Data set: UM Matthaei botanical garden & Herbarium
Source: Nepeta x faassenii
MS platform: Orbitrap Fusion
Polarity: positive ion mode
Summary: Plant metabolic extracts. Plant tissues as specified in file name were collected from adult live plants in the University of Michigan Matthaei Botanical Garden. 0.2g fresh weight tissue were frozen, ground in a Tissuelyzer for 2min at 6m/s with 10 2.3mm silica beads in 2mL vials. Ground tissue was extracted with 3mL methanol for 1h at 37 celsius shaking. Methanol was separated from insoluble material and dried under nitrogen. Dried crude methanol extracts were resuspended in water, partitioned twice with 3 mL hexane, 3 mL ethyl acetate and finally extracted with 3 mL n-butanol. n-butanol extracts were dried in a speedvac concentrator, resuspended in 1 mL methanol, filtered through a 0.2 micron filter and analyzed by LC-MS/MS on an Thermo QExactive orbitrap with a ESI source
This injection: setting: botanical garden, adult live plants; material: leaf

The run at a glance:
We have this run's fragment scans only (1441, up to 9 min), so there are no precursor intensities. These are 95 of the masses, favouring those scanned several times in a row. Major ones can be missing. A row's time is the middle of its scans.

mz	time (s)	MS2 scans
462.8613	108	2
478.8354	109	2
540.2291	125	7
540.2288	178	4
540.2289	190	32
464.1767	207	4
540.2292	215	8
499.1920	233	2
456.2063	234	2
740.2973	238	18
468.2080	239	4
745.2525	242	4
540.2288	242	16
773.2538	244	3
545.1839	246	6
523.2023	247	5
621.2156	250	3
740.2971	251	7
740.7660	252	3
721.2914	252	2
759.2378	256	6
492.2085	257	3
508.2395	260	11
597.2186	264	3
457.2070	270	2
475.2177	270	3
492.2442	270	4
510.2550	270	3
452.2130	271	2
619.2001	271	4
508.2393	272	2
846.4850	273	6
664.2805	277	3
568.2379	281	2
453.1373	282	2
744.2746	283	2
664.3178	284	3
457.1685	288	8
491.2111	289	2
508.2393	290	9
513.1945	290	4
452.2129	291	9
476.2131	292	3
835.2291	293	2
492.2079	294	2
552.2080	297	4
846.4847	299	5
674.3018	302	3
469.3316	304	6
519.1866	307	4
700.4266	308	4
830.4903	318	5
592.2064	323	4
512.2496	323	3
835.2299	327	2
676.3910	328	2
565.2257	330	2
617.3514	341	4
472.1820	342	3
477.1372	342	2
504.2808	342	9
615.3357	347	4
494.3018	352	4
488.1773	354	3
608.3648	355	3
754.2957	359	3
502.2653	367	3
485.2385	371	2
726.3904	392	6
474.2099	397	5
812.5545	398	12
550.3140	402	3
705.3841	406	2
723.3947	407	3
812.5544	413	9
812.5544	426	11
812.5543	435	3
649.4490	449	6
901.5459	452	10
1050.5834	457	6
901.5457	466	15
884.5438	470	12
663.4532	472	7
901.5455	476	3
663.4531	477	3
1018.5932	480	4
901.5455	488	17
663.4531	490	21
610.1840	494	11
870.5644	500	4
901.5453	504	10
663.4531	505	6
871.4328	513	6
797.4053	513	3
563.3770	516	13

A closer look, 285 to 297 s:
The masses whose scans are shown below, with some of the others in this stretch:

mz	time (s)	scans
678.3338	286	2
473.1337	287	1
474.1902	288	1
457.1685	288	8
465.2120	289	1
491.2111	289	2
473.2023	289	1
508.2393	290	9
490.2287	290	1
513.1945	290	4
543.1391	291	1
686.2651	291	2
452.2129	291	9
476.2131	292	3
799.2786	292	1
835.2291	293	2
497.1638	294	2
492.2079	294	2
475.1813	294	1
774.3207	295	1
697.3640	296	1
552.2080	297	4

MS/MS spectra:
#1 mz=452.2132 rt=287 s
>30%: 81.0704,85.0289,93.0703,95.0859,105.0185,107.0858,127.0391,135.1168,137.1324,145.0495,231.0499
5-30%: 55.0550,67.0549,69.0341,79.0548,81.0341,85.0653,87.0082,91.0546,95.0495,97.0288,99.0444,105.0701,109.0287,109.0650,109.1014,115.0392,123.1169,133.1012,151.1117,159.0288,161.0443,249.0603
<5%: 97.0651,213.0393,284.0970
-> Ion C19H34NO11+, likely [M+NH4]+ of C19H30O11; structure open. (p = 0.99).
Peak formulas, by exact mass:
- 55.0550 C4H7+
- 67.0549 C5H7+
- 69.0341 C4H5O+
- 79.0548 C6H7+
- 81.0341 C5H5O+
- 81.0704 C6H9+
- 85.0289 C4H5O2+
- 85.0653 C5H9O+
- 87.0082 C3H3O3+
- 91.0546 C7H7+
- 93.0703 C7H9+
- 95.0495 C6H7O+
- 95.0859 C7H11+
- 97.0288 C5H5O2+
- 97.0651 C6H9O+
- 99.0444 C5H7O2+
- 105.0185 C3H5O4+
- 105.0701 C8H9+
- 107.0858 C8H11+
- 109.0287 C6H5O2+
- 109.0650 C7H9O+
- 109.1014 C8H13+
- 115.0392 C5H7O3+
- 123.1169 C9H15+
- 127.0391 C6H7O3+
- 133.1012 C10H13+
- 135.1168 C10H15+
- 137.1324 C10H17+
- 145.0495 C6H9O4+
- 151.1117 C10H15O+
- 159.0288 C6H7O5+
- 161.0443 C6H9O5+
- 213.0393 C9H9O6+
- 231.0499 C9H11O7+
- 249.0603 C9H13O8+
- 284.0970 C9H18NO9+

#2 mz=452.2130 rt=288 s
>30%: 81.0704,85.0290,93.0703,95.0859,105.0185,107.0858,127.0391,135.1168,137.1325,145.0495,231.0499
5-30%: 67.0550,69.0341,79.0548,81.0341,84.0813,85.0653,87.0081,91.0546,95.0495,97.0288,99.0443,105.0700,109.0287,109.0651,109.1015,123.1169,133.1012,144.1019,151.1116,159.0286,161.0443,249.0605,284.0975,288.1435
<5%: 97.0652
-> The ion is C19H34NO11+. (p = 0.99).
Peak formulas, by exact mass:
- 67.0550 C5H7+
- 69.0341 C4H5O+
- 79.0548 C6H7+
- 81.0341 C5H5O+
- 81.0704 C6H9+
- 85.0290 C4H5O2+
- 85.0653 C5H9O+
- 87.0081 C3H3O3+
- 91.0546 C7H7+
- 93.0703 C7H9+
- 95.0495 C6H7O+
- 95.0859 C7H11+
- 97.0288 C5H5O2+
- 97.0652 C6H9O+
- 99.0443 C5H7O2+
- 105.0185 C3H5O4+
- 105.0700 C8H9+
- 107.0858 C8H11+
- 109.0287 C6H5O2+
- 109.0651 C7H9O+
- 109.1015 C8H13+
- 123.1169 C9H15+
- 127.0391 C6H7O3+
- 133.1012 C10H13+
- 135.1168 C10H15+
- 137.1325 C10H17+
- 145.0495 C6H9O4+
- 151.1116 C10H15O+
- 159.0286 C6H7O5+
- 161.0443 C6H9O5+
- 231.0499 C9H11O7+
- 249.0605 C9H13O8+
- 284.0975 C9H18NO9+
- 288.1435 C13H22NO6+

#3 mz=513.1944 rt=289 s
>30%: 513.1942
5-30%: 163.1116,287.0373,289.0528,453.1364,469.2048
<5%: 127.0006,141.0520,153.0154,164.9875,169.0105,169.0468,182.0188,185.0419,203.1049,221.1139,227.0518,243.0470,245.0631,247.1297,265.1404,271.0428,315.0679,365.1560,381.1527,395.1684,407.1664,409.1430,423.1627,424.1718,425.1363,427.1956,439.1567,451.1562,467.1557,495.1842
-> Ion C22H34NaO12+, likely [M+Na]+ of C22H34O12; structure open. This scan alone may not settle the call. (p = 0.87).
Peak formulas, by exact mass:
- 127.0006 C3H4NaO4+
- 141.0520 C5H10NaO3+
- 163.1116 C11H15O+
- 169.0105 C5H6NaO5+
- 185.0419 C6H10NaO5+
- 221.1139 C11H18NaO3+
- 227.0518 C8H12NaO6+
- 243.0470 C8H12NaO7+
- 245.0631 C8H14NaO7+
- 265.1404 C13H22NaO4+
- 271.0428 C9H12NaO8+
- 287.0373 C9H12NaO9+
- 289.0528 C9H14NaO9+
- 315.0679 C11H16NaO9+
- 365.1560 C17H26NaO7+
- 407.1664 C19H28NaO8+
- 423.1627 C19H28NaO9+
- 439.1567 C19H28NaO10+
- 451.1562 C20H28NaO10+
- 453.1364 C19H26NaO11+
- 469.2048 C21H34NaO10+
- 495.1842 C22H32NaO11+
- 513.1942 C22H34NaO12+ precursor

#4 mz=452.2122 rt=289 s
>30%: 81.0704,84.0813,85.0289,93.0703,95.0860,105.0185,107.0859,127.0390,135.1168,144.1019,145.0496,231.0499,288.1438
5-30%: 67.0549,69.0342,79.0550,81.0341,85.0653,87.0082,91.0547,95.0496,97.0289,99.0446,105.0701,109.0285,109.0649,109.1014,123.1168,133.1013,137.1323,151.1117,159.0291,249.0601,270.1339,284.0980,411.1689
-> The ion is C19H34NO11+. (p = 0.99).
Peak formulas, by exact mass:
- 67.0549 C5H7+
- 69.0342 C4H5O+
- 79.0550 C6H7+
- 81.0341 C5H5O+
- 81.0704 C6H9+
- 85.0289 C4H5O2+
- 85.0653 C5H9O+
- 87.0082 C3H3O3+
- 91.0547 C7H7+
- 93.0703 C7H9+
- 95.0496 C6H7O+
- 95.0860 C7H11+
- 97.0289 C5H5O2+
- 99.0446 C5H7O2+
- 105.0185 C3H5O4+
- 105.0701 C8H9+
- 107.0859 C8H11+
- 109.0285 C6H5O2+
- 109.0649 C7H9O+
- 109.1014 C8H13+
- 123.1168 C9H15+
- 127.0390 C6H7O3+
- 133.1013 C10H13+
- 135.1168 C10H15+
- 137.1323 C10H17+
- 145.0496 C6H9O4+
- 151.1117 C10H15O+
- 159.0291 C6H7O5+
- 231.0499 C9H11O7+
- 249.0601 C9H13O8+
- 270.1339 C13H20NO5+
- 284.0980 C9H18NO9+
- 288.1438 C13H22NO6+

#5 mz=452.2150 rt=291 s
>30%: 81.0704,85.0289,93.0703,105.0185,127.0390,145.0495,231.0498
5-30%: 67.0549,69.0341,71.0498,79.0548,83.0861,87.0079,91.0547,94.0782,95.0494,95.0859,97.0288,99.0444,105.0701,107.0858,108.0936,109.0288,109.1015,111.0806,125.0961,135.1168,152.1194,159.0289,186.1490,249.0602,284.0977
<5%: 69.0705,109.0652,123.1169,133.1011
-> Ion C19H34NO11+, likely [M+NH4]+ of C19H30O11; structure open. (p = 0.98).
Peak formulas, by exact mass:
- 67.0549 C5H7+
- 69.0341 C4H5O+
- 69.0705 C5H9+
- 71.0498 C4H7O+
- 79.0548 C6H7+
- 81.0704 C6H9+
- 83.0861 C6H11+
- 85.0289 C4H5O2+
- 87.0079 C3H3O3+
- 91.0547 C7H7+
- 93.0703 C7H9+
- 95.0494 C6H7O+
- 95.0859 C7H11+
- 97.0288 C5H5O2+
- 99.0444 C5H7O2+
- 105.0185 C3H5O4+
- 105.0701 C8H9+
- 107.0858 C8H11+
- 109.0288 C6H5O2+
- 109.0652 C7H9O+
- 109.1015 C8H13+
- 111.0806 C7H11O+
- 123.1169 C9H15+
- 125.0961 C8H13O+
- 127.0390 C6H7O3+
- 135.1168 C10H15+
- 145.0495 C6H9O4+
- 159.0289 C6H7O5+
- 186.1490 C10H20NO2+
- 231.0498 C9H11O7+
- 249.0602 C9H13O8+
- 284.0977 C9H18NO9+

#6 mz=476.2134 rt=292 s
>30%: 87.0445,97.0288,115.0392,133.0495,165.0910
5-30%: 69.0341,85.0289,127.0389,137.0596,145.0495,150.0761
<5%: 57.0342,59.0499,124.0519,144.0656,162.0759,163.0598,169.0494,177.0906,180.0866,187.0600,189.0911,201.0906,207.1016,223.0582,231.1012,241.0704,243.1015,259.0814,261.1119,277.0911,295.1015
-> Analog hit: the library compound | CC(C)=CCc1cc(OC2OC(COC3OCC(O)(CO)C3O)C(O)C(O)C2O)ccc1O | [M+NH4]+ | delta -14.0157 | -CH2. (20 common, 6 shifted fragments) Likely C21H30O11, observed as [M+NH4]+. Most simply one CH2 fewer (demethylated form or lower homolog), position undetermined. Treat the relationship as a lead only.
Peak formulas, by exact mass:
- 57.0342 C3H5O+
- 59.0499 C3H7O+
- 69.0341 C4H5O+
- 85.0289 C4H5O2+
- 87.0445 C4H7O2+
- 97.0288 C5H5O2+
- 115.0392 C5H7O3+
- 127.0389 C6H7O3+
- 133.0495 C5H9O4+
- 145.0495 C6H9O4+
- 150.0761 C5H12NO4+
- 163.0598 C6H11O5+
- 165.0910 C10H13O2+
- 169.0494 C8H9O4+
- 177.0906 C11H13O2+
- 180.0866 C6H14NO5+
- 189.0911 C12H13O2+
- 207.1016 C12H15O3+
- 231.1012 C14H15O3+
- 241.0704 C11H13O6+
- 243.1015 C15H15O3+
- 259.0814 C11H15O7+
- 261.1119 C15H17O4+
- 277.0911 C11H17O8+
- 295.1015 C11H19O9+

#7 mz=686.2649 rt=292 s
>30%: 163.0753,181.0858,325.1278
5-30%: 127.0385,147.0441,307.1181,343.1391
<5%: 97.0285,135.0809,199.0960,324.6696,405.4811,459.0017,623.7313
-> Ion C31H44NO16+, likely [M+NH4]+ of C31H40O16; structure open. (p = 0.97).
Peak formulas, by exact mass:
- 97.0285 C5H5O2+
- 127.0385 C6H7O3+
- 135.0809 C9H11O+
- 147.0441 C9H7O2+
- 163.0753 C10H11O2+
- 181.0858 C10H13O3+
- 199.0960 C10H15O4+
- 307.1181 C16H19O6+
- 325.1278 C16H21O7+
- 343.1391 C16H23O8+

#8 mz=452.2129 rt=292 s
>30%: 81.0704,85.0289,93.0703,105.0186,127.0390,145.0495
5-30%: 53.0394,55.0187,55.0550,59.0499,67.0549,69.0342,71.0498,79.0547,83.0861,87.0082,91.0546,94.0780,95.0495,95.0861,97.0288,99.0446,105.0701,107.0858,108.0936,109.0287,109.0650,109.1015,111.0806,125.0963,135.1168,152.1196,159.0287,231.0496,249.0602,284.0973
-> Ion C19H34NO11+, likely [M+NH4]+ of C19H30O11; structure open. (p = 0.99).
Peak formulas, by exact mass:
- 53.0394 C4H5+
- 55.0187 C3H3O+
- 55.0550 C4H7+
- 59.0499 C3H7O+
- 67.0549 C5H7+
- 69.0342 C4H5O+
- 71.0498 C4H7O+
- 79.0547 C6H7+
- 81.0704 C6H9+
- 83.0861 C6H11+
- 85.0289 C4H5O2+
- 87.0082 C3H3O3+
- 91.0546 C7H7+
- 93.0703 C7H9+
- 95.0495 C6H7O+
- 95.0861 C7H11+
- 97.0288 C5H5O2+
- 99.0446 C5H7O2+
- 105.0186 C3H5O4+
- 105.0701 C8H9+
- 107.0858 C8H11+
- 109.0287 C6H5O2+
- 109.0650 C7H9O+
- 109.1015 C8H13+
- 111.0806 C7H11O+
- 125.0963 C8H13O+
- 127.0390 C6H7O3+
- 135.1168 C10H15+
- 145.0495 C6H9O4+
- 159.0287 C6H7O5+
- 231.0496 C9H11O7+
- 249.0602 C9H13O8+
- 284.0973 C9H18NO9+

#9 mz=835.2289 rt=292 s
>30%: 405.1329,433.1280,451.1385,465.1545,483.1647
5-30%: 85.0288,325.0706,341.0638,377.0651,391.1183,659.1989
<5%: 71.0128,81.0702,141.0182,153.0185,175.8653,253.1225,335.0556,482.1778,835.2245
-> Tentative composition C36H44NaO21+. This scan alone may not settle the call. (p = 0.70).
Possible structures for C36H44O21 [M+Na]+ (probability):
- COc1cc(O)c2c(=O)c(OC3OC(COC4OC(C)C(OC(C)=O)C(OC5OC(C)C(O)C(O)C5O)C4O)C(O)C(O)C3O)c(-c3ccc(O)c(O)c3)oc2c1 (0.13)
- other (0.87)
Peak formulas, by exact mass:
- 85.0288 C4H5O2+
- 141.0182 C6H5O4+
- 325.0706 C18H13O6+
- 335.0556 C19H11O6+
- 341.0638 C16H14NaO7+
- 391.1183 C23H19O6+
- 835.2245 C36H44NaO21+ precursor

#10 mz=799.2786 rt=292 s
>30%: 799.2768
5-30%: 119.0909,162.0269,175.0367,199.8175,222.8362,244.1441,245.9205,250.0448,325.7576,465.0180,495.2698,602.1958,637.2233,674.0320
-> Ion C38H48NaO17+, likely [M+Na]+ of C38H48O17; structure open. This scan alone may not settle the call. (p = 0.92).
Peak formulas, by exact mass:
- 175.0367 C8H8NaO3+
- 244.1441 C14H21NaO2+•
- 250.0448 C10H11NaO6+•
- 602.1958 C28H35NaO13+•
- 637.2233 C32H38NaO12+
- 799.2768 C38H48NaO17+ precursor

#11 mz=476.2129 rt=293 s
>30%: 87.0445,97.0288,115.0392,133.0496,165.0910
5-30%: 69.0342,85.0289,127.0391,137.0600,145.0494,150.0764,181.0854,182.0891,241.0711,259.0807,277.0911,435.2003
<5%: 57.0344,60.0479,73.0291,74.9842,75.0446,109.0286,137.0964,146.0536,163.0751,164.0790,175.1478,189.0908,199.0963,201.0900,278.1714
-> Level 3: related to the [M+NH4]+ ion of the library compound, CC(C)=CCc1cc(OC2OC(COC3OCC(O)(CO)C3O)C(O)C(O)C2O)ccc1O, with -CH2 (-14.0157 Da). (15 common, 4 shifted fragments) That gives C21H30O11 ([M+NH4]+). The formula is firmer than the structure.
Peak formulas, by exact mass:
- 57.0344 C3H5O+
- 69.0342 C4H5O+
- 73.0291 C3H5O2+
- 75.0446 C3H7O2+
- 85.0289 C4H5O2+
- 87.0445 C4H7O2+
- 97.0288 C5H5O2+
- 109.0286 C6H5O2+
- 115.0392 C5H7O3+
- 127.0391 C6H7O3+
- 133.0496 C5H9O4+
- 145.0494 C6H9O4+
- 150.0764 C5H12NO4+
- 163.0751 C10H11O2+
- 165.0910 C10H13O2+
- 189.0908 C12H13O2+
- 241.0711 C11H13O6+
- 259.0807 C11H15O7+
- 277.0911 C11H17O8+

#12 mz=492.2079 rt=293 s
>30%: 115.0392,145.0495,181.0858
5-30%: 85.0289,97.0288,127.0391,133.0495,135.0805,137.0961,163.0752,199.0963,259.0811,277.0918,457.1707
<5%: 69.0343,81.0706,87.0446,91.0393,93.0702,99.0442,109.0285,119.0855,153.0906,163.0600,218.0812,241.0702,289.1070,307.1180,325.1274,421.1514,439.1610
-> Ion C21H34NO12+, likely [M+NH4]+ of C21H30O12; structure open. (p = 0.95). Class: Organooxygen compounds.
Possible structures for C21H30O12 [M+NH4]+ (probability):
- C=CCc1cc(OC)c(O)c(OC2OC(COC3OCC(O)C(O)C3O)C(O)C(O)C2O)c1 (0.05)
- C=CCc1cc(O)c(OC2OC(COC3OCC(O)C(O)C3O)C(O)C(O)C2O)c(OC)c1 (in silico) (0.04)
- C=CCc1cc(OC)c(OC2OC(COC3OCC(O)C(O)C3O)C(O)C(O)C2O)cc1O (in silico) (0.03)
- other (0.88)
Peak formulas, by exact mass:
- 85.0289 C4H5O2+
- 97.0288 C5H5O2+
- 115.0392 C5H7O3+
- 127.0391 C6H7O3+
- 133.0495 C5H9O4+
- 135.0805 C9H11O+
- 137.0961 C9H13O+
- 145.0495 C6H9O4+
- 153.0906 C9H13O2+
- 163.0600 C6H11O5+
- 163.0752 C10H11O2+
- 181.0858 C10H13O3+
- 199.0963 C10H15O4+
- 259.0811 C11H15O7+
- 277.0918 C11H17O8+
- 457.1707 C21H29O11+

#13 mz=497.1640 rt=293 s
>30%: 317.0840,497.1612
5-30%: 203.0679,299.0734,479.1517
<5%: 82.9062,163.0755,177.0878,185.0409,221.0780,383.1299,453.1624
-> Elutes with scan 12, and together they fit one molecule, C21H30O12, as [M+NH4]+ there and [M+Na]+ here. That would make the ion C21H30NaO12+.
Peak formulas, by exact mass:
- 163.0755 C10H11O2+
- 203.0679 C10H12NaO3+
- 221.0780 C10H14NaO4+
- 299.0734 C11H16NaO8+
- 317.0840 C11H18NaO9+
- 383.1299 C16H24NaO9+
- 479.1517 C21H28NaO11+
- 497.1612 C21H30NaO12+ precursor

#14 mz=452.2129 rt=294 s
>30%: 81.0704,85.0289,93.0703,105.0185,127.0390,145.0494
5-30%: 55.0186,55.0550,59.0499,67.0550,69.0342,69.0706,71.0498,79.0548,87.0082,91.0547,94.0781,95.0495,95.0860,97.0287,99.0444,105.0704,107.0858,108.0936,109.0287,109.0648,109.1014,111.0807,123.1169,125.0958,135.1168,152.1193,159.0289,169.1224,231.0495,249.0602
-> Ion C19H34NO11+, likely [M+NH4]+ of C19H30O11; structure open. (p = 0.96).
Peak formulas, by exact mass:
- 55.0186 C3H3O+
- 55.0550 C4H7+
- 59.0499 C3H7O+
- 67.0550 C5H7+
- 69.0342 C4H5O+
- 69.0706 C5H9+
- 71.0498 C4H7O+
- 79.0548 C6H7+
- 81.0704 C6H9+
- 85.0289 C4H5O2+
- 87.0082 C3H3O3+
- 91.0547 C7H7+
- 93.0703 C7H9+
- 95.0495 C6H7O+
- 95.0860 C7H11+
- 97.0287 C5H5O2+
- 99.0444 C5H7O2+
- 105.0185 C3H5O4+
- 105.0704 C8H9+
- 107.0858 C8H11+
- 109.0287 C6H5O2+
- 109.0648 C7H9O+
- 109.1014 C8H13+
- 111.0807 C7H11O+
- 123.1169 C9H15+
- 125.0958 C8H13O+
- 127.0390 C6H7O3+
- 135.1168 C10H15+
- 145.0494 C6H9O4+
- 159.0289 C6H7O5+
- 169.1224 C10H17O2+
- 231.0495 C9H11O7+
- 249.0602 C9H13O8+

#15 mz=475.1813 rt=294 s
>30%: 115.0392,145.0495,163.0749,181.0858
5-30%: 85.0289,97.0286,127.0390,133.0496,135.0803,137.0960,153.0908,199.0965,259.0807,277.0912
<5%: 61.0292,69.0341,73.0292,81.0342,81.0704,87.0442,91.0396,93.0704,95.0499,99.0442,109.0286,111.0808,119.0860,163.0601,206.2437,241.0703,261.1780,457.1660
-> Elutes with scan 12, and the two masses fit one molecule, C21H30O12, as [M+NH4]+ there and [M+H]+ here. That would make the ion C21H31O12+.
Peak formulas, by exact mass:
- 85.0289 C4H5O2+
- 93.0704 C7H9+
- 97.0286 C5H5O2+
- 109.0286 C6H5O2+
- 115.0392 C5H7O3+
- 127.0390 C6H7O3+
- 133.0496 C5H9O4+
- 135.0803 C9H11O+
- 137.0960 C9H13O+
- 145.0495 C6H9O4+
- 153.0908 C9H13O2+
- 163.0601 C6H11O5+
- 163.0749 C10H11O2+
- 181.0858 C10H13O3+
- 199.0965 C10H15O4+
- 259.0807 C11H15O7+
- 277.0912 C11H17O8+

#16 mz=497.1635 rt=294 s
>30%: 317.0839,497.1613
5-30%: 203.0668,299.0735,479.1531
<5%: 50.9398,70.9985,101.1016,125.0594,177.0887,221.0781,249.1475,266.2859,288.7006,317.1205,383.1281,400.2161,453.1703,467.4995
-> Elutes with scan 12, and together they fit one molecule, C21H30O12, as [M+NH4]+ there and [M+Na]+ here. The ion is then C21H30NaO12+.
Peak formulas, by exact mass:
- 221.0781 C10H14NaO4+
- 299.0735 C11H16NaO8+
- 317.0839 C11H18NaO9+
- 317.1205 C12H22NaO8+
- 479.1531 C21H28NaO11+
- 497.1613 C21H30NaO12+ precursor

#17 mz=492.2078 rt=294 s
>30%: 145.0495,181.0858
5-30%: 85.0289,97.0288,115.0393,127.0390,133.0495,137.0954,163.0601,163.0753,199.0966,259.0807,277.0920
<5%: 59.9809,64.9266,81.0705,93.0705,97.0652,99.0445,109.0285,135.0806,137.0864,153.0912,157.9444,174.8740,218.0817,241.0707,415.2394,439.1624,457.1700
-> Ion C21H34NO12+, likely [M+NH4]+ of C21H30O12; structure open. (p = 0.95).
Possible structures for C21H30O12 [M+NH4]+ (probability):
- C=CCc1cc(OC)c(O)c(OC2OC(COC3OCC(O)C(O)C3O)C(O)C(O)C2O)c1 (0.05)
- C=CCc1cc(O)c(OC2OC(COC3OCC(O)C(O)C3O)C(O)C(O)C2O)c(OC)c1 (in silico) (0.04)
- C=CCc1cc(OC)c(OC2OC(COC3OCC(O)C(O)C3O)C(O)C(O)C2O)cc1O (in silico) (0.03)
- other (0.88)
Peak formulas, by exact mass:
- 85.0289 C4H5O2+
- 97.0288 C5H5O2+
- 115.0393 C5H7O3+
- 127.0390 C6H7O3+
- 133.0495 C5H9O4+
- 135.0806 C9H11O+
- 137.0954 C9H13O+
- 145.0495 C6H9O4+
- 163.0601 C6H11O5+
- 163.0753 C10H11O2+
- 181.0858 C10H13O3+
- 199.0966 C10H15O4+
- 259.0807 C11H15O7+
- 277.0920 C11H17O8+

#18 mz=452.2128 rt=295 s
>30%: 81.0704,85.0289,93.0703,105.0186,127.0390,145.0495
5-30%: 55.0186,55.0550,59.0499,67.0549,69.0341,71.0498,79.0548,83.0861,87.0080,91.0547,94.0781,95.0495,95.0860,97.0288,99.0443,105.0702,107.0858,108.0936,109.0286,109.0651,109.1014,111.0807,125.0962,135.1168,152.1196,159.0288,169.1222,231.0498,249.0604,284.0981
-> Ion C19H34NO11+, likely [M+NH4]+ of C19H30O11; structure open. (p = 0.99).
Peak formulas, by exact mass:
- 55.0186 C3H3O+
- 55.0550 C4H7+
- 59.0499 C3H7O+
- 67.0549 C5H7+
- 69.0341 C4H5O+
- 71.0498 C4H7O+
- 79.0548 C6H7+
- 81.0704 C6H9+
- 83.0861 C6H11+
- 85.0289 C4H5O2+
- 87.0080 C3H3O3+
- 91.0547 C7H7+
- 93.0703 C7H9+
- 95.0495 C6H7O+
- 95.0860 C7H11+
- 97.0288 C5H5O2+
- 99.0443 C5H7O2+
- 105.0186 C3H5O4+
- 105.0702 C8H9+
- 107.0858 C8H11+
- 109.0286 C6H5O2+
- 109.0651 C7H9O+
- 109.1014 C8H13+
- 111.0807 C7H11O+
- 125.0962 C8H13O+
- 127.0390 C6H7O3+
- 135.1168 C10H15+
- 145.0495 C6H9O4+
- 159.0288 C6H7O5+
- 169.1222 C10H17O2+
- 231.0498 C9H11O7+
- 249.0604 C9H13O8+
- 284.0981 C9H18NO9+

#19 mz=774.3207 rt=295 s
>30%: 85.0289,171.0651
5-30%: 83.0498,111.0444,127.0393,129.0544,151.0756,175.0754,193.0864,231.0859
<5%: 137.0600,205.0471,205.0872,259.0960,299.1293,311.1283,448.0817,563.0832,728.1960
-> By mass alone: 127.0393 C6H7O3+, 111.0444 C6H7O2+, 85.0289 C4H5O2+, 83.0498 C5H7O+.

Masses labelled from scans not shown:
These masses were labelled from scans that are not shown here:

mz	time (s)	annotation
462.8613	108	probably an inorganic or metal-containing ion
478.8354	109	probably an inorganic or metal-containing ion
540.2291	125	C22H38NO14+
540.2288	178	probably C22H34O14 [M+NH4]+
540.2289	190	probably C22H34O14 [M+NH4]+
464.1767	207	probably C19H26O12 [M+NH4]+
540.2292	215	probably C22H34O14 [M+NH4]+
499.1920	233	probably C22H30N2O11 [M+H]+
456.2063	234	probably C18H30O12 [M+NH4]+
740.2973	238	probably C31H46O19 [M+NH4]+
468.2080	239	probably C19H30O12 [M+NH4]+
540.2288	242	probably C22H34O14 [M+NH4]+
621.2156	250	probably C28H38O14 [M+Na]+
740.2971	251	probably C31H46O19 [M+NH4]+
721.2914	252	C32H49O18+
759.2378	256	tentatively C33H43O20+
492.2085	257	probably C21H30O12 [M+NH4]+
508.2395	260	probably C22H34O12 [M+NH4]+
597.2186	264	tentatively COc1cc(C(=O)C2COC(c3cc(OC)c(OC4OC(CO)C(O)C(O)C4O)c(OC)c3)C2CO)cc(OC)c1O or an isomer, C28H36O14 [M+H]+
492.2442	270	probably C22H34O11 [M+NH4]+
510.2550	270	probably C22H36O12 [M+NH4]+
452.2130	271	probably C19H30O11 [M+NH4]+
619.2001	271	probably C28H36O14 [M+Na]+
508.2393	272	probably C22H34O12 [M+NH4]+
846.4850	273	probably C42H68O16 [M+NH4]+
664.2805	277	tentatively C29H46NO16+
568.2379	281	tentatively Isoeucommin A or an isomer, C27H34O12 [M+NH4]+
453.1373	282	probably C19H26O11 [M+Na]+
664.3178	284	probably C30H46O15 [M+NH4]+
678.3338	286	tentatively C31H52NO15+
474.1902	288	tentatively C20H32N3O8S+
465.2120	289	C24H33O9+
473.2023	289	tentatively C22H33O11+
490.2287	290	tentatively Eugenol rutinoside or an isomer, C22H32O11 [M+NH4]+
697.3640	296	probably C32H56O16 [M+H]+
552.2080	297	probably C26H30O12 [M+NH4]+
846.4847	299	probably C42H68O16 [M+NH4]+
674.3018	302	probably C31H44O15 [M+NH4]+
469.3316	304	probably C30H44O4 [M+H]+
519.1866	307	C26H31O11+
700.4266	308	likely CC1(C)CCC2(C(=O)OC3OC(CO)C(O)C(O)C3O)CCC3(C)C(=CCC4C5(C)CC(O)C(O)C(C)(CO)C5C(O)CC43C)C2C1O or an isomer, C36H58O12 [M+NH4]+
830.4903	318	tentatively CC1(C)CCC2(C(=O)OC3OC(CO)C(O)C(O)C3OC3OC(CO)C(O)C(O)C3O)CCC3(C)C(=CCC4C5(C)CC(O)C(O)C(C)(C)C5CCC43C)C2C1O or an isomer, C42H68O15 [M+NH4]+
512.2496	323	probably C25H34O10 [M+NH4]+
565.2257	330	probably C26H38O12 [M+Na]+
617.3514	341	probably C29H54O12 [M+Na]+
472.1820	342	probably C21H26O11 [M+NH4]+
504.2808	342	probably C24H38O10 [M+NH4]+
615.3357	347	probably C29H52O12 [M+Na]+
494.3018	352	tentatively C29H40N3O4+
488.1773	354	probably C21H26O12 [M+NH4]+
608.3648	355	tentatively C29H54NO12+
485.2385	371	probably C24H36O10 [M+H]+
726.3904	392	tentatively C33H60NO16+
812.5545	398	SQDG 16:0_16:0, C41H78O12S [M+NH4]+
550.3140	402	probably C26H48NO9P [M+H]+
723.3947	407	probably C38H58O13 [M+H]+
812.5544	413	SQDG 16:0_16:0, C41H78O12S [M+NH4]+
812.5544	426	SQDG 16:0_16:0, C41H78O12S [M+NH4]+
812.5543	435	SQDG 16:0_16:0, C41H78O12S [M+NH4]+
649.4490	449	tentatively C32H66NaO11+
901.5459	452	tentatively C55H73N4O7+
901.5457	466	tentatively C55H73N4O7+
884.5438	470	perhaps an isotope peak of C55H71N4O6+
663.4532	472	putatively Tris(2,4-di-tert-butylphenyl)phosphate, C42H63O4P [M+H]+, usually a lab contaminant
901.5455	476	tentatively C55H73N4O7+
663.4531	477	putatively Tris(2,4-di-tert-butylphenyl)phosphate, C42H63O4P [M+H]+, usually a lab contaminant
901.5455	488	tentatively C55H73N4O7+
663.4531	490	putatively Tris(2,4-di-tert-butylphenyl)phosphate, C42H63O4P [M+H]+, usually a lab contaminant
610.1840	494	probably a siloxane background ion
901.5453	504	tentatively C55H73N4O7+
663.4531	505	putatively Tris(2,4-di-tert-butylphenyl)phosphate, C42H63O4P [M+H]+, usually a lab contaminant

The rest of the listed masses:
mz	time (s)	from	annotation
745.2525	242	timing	probably [M+Na]+ of the molecule that gives 740.2973 (C31H46O19)
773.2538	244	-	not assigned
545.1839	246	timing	probably [M+Na]+ of the molecule that gives 540.2288 (C22H34O14)
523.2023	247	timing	probably [M+H]+ of the molecule that gives 540.2288 (C22H34O14)
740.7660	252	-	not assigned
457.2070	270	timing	probably [M+H-2H2O]+ of the molecule that gives 510.2550 (C22H36O12)
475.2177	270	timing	probably [M+H-H2O]+ of the molecule that gives 510.2550 (C22H36O12)
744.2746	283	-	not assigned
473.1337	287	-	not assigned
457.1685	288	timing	probably [M+Na]+ of the molecule that gives 452.2129 (C19H30O11)
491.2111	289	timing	probably [M+H]+ of the molecule that gives 513.1945 (C22H34O12)
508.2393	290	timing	probably [M+NH4]+ of the molecule that gives 513.1945 (C22H34O12)
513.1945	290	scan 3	probably C22H34O12 [M+Na]+
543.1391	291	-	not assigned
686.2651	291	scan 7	probably C31H40O16 [M+NH4]+
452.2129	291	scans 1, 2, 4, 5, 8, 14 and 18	probably C19H30O11 [M+NH4]+
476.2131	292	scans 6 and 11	probably C21H30O11 [M+NH4]+
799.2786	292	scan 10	probably C38H48O17 [M+Na]+
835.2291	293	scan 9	tentatively C36H44NaO21+
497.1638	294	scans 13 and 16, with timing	probably [M+Na]+ of the molecule that gives 492.2079 (C21H30O12)
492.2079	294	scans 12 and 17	probably C21H30O12 [M+NH4]+
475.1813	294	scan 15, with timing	probably [M+H]+ of the molecule that gives 492.2079 (C21H30O12)
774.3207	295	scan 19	not assigned
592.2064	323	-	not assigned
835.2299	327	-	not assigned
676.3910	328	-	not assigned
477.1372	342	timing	probably [M+Na]+ of the molecule that gives 472.1820 (C21H26O11)
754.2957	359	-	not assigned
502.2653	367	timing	probably [M+NH4]+ of the molecule that gives 485.2385 (C24H36O10)
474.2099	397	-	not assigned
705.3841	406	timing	probably [M+H-H2O]+ of the molecule that gives 723.3947 (C38H58O13)
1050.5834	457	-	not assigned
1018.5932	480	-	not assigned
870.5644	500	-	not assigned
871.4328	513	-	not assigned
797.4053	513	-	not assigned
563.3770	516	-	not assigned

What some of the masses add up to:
- At 238 s, 2 masses probably come from one molecule, C31H46O19: 740.2973 [M+NH4]+ and 745.2525 [M+Na]+.
- At 242 s, 3 masses probably come from one molecule, C22H34O14: 540.2288 [M+NH4]+, 523.2023 [M+H]+ and 545.1839 [M+Na]+.
- At 270 s, 3 masses probably come from one molecule, C22H36O12: 510.2550 [M+NH4]+, 475.2177 [M+H-H2O]+ and 457.2070 [M+H-2H2O]+.
- At 290 s, 3 masses probably come from one molecule, C22H34O12: 513.1945 [M+Na]+, 491.2111 [M+H]+ and 508.2393 [M+NH4]+.
- At 291 s, 2 masses probably come from one molecule, C19H30O11: 452.2129 [M+NH4]+ and 457.1685 [M+Na]+.
- At 294 s, 3 masses probably come from one molecule, C21H30O12: 492.2079 [M+NH4]+, 475.1813 [M+H]+ and 497.1638 [M+Na]+.
- At 342 s, 2 masses probably come from one molecule, C21H26O11: 472.1820 [M+NH4]+ and 477.1372 [M+Na]+.
- At 371 s, 2 masses probably come from one molecule, C24H36O10: 485.2385 [M+H]+ and 502.2653 [M+NH4]+.
- At 407 s, 2 masses probably come from one molecule, C38H58O13: 723.3947 [M+H]+ and 705.3841 [M+H-H2O]+.